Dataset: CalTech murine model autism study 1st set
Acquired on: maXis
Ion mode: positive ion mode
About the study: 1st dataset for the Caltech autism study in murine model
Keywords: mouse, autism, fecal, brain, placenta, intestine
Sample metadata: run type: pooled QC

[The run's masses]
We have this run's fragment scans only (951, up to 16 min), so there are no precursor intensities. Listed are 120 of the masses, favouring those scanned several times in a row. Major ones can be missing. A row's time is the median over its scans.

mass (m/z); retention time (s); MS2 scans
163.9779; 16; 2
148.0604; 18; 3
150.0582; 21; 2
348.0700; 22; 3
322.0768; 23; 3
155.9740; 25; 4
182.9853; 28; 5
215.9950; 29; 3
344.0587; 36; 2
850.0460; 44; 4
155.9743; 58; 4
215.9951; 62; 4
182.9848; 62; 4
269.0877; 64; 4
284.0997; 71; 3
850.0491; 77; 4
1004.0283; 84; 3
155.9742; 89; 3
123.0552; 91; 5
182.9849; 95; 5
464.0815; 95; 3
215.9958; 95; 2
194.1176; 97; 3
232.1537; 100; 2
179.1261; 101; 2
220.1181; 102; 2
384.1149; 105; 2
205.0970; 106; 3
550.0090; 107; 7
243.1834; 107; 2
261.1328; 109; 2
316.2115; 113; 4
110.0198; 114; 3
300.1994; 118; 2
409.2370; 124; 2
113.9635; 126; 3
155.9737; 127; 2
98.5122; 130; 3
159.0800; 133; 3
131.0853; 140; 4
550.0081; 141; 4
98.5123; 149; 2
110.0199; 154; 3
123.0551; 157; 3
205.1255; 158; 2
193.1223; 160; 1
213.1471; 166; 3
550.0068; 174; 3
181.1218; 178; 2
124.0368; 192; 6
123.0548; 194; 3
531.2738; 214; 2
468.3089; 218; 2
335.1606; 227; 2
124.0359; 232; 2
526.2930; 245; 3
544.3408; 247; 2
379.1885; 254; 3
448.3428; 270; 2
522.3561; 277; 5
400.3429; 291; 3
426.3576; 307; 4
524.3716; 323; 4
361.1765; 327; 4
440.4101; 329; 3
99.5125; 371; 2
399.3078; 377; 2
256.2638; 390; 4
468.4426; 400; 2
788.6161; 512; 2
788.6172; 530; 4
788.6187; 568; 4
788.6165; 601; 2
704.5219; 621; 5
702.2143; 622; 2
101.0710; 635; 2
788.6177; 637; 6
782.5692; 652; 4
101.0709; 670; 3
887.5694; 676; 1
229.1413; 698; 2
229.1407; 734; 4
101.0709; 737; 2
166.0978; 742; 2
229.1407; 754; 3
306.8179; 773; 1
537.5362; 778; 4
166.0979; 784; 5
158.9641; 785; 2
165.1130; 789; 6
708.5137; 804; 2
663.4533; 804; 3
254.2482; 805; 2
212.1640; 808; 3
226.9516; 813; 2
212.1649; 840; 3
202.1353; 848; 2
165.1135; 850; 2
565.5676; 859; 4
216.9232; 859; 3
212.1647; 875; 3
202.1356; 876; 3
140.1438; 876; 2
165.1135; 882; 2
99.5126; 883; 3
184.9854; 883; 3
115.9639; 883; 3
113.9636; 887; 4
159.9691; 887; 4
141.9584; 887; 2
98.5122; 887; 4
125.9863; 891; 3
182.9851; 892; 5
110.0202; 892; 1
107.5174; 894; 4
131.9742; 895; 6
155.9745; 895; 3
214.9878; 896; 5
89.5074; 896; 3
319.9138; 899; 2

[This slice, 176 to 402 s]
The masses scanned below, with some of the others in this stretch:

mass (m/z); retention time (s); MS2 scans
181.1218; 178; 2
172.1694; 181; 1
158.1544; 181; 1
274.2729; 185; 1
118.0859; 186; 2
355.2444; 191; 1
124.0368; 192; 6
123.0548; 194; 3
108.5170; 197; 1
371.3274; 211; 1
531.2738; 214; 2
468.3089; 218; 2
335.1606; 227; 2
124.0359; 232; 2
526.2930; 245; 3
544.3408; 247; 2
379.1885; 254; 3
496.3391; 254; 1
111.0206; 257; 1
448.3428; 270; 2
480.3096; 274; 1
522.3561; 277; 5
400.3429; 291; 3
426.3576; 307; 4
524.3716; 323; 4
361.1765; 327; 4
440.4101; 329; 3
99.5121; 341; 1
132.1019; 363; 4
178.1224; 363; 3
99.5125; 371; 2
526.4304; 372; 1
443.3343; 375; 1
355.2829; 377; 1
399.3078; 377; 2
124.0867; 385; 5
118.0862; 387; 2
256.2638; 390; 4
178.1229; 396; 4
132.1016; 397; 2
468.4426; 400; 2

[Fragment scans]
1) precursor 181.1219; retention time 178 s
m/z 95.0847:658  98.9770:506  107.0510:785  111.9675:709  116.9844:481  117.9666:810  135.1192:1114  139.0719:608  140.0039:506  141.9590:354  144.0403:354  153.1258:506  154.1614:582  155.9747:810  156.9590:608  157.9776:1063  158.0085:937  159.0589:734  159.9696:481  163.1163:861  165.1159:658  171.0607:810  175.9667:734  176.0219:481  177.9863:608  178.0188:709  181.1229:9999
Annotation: Ion C11H17O2+, likely [M+H]+ of C11H16O2; structure open.

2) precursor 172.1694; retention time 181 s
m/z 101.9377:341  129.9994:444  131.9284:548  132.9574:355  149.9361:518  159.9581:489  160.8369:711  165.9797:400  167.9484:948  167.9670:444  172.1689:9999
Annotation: Ion formula probably C10H22NO+.

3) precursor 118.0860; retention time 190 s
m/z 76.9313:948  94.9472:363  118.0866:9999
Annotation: Ion formula probably C5H12NO2+.

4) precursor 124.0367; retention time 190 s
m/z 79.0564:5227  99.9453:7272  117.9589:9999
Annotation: Likely inorganic or metal-containing ion. A better scan would help confirm this. Confidence 0.66.

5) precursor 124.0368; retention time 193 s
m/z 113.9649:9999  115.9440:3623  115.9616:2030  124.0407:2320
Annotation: Likely inorganic or metal-containing ion. A better scan would help confirm this. Confidence 0.70.

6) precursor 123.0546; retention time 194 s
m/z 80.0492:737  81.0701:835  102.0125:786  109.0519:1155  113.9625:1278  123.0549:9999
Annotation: Ion formula probably C6H7N2O+.

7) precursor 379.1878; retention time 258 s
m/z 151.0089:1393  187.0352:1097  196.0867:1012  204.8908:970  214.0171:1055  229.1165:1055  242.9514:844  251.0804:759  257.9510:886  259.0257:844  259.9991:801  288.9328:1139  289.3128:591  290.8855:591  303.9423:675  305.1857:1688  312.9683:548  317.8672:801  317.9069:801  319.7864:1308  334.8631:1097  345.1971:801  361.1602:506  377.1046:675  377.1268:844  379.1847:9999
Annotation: Ion formula probably C22H28NaO4+.

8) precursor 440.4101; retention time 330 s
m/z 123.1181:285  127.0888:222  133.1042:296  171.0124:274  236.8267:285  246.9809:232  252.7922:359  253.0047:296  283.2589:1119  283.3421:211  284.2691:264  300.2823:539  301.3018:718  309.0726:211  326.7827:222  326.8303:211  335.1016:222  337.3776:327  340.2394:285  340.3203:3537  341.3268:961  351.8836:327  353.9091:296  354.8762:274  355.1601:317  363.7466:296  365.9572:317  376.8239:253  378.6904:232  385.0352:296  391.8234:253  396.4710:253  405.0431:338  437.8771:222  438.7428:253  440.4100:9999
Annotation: Ion formula probably C27H54NO3+. Confidence 0.82.
Peak assignments:
  m/z 440.4100 precursor
  m/z 340.3203 C21H42NO2+ (loss of C6H12O)

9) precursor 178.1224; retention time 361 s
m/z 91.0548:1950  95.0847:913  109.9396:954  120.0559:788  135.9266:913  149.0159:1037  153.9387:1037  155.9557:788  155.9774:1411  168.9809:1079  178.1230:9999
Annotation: Ion formula probably C11H16NO+.

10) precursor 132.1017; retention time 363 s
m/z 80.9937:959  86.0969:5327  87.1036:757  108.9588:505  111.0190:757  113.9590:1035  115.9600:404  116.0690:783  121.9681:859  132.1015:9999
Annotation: Ion C6H14NO2+, likely [M+H]+ of C6H13NO2; structure open. Confidence 0.93. Class: Carboxylic acids and derivatives. A better scan would help confirm this.
Peak assignments:
  m/z 132.1015 precursor
  m/z 116.0690 C5H10NO2+ (loss of CH4)
  m/z 86.0969 C5H12N+ (loss of CH2O2)
Structure candidates for C6H13NO2 [M+H]+, most likely first:
  Leucine, CC(C)CC(N)C(=O)O, p=39%
  Isoleucine, CCC(C)C(N)C(=O)O, p=11%
  not listed, p=50%

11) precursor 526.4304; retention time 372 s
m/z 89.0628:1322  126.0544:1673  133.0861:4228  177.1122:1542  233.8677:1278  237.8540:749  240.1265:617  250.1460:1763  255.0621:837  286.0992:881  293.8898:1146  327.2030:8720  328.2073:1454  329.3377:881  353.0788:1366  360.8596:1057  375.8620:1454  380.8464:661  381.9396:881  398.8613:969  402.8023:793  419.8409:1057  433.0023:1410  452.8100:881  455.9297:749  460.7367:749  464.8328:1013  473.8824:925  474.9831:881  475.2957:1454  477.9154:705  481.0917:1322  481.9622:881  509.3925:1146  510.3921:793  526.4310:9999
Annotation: Ion formula probably C27H60NO8+. This spectrum alone may not be enough to confirm it.

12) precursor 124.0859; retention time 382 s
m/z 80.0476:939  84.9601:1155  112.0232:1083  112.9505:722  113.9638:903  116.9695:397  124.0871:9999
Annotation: Ion formula probably C6H10N3+. A better scan would help confirm this.

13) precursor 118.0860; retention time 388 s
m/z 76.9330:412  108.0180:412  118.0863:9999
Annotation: The ion is C5H12NO2+.

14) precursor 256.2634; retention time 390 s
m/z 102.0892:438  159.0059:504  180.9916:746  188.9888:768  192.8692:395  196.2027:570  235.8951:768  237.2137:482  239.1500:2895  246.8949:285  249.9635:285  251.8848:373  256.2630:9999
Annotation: Ion formula probably C16H34NO+. A better scan would help confirm this.

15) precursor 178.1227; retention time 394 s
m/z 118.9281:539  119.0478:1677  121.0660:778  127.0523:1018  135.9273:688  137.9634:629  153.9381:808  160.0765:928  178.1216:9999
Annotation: Ion formula probably C11H16NO+.

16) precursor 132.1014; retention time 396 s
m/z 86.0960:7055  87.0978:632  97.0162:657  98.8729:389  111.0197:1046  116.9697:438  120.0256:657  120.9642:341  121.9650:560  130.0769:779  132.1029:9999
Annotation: [M+H]+ of C6H13NO2; a weak lead is Leucine, CC(C)CC(N)C(=O)O or something close to it. Confidence 0.59. Class: Carboxylic acids and derivatives. A better scan would help confirm this.
Peak assignments:
  m/z 132.1029 precursor
  m/z 86.0960 C5H12N+ (loss of CH2O2)

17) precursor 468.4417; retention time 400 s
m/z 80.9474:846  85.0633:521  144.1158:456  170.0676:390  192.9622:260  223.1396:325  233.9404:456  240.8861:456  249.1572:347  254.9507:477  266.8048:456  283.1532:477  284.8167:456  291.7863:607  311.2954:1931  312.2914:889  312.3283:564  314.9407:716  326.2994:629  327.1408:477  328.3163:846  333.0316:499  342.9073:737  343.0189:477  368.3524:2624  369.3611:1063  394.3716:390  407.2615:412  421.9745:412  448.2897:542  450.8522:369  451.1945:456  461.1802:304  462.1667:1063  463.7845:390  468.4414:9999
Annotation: Ion formula probably C29H58NO3+.

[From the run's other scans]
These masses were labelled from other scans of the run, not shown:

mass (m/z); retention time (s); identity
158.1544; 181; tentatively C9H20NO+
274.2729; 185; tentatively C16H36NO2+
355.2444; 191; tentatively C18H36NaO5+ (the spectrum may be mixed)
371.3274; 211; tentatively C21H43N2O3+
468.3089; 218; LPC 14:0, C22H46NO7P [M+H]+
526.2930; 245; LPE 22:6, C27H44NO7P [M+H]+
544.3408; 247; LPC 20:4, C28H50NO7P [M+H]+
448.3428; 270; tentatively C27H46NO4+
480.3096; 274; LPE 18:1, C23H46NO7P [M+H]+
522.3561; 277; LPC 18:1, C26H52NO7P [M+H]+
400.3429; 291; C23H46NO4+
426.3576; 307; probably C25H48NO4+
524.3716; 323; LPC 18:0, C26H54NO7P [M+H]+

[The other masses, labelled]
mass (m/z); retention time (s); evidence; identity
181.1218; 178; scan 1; probably C11H16O2 [M+H]+
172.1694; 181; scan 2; tentatively C10H22NO+
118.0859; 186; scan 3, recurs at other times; tentatively C5H12NO2+ (perhaps background, or a peak's tail)
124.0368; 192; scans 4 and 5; probably an inorganic or metal-containing ion
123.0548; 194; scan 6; tentatively C6H7N2O+
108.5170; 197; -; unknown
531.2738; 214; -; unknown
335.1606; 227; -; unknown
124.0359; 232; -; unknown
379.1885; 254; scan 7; tentatively C22H28NaO4+
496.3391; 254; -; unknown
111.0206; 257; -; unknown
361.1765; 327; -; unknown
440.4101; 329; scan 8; tentatively C27H54NO3+
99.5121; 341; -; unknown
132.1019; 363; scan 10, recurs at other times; probably C6H13NO2 [M+H]+ (perhaps background, or a peak's tail)
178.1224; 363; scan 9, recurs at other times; tentatively C11H16NO+ (perhaps background, or a peak's tail)
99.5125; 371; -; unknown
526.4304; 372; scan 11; tentatively C27H60NO8+
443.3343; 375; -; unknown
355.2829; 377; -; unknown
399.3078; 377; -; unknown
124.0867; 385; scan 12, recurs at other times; tentatively C6H10N3+ (perhaps background, or a peak's tail)
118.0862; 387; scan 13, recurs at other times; probably C5H12NO2+ (perhaps background, or a peak's tail)
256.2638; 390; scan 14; tentatively C16H34NO+
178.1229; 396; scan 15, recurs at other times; tentatively C11H16NO+ (perhaps background, or a peak's tail)
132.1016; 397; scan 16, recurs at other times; tentatively Leucine or an isomer, C6H13NO2 [M+H]+ (perhaps background, or a peak's tail)
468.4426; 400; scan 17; tentatively C29H58NO3+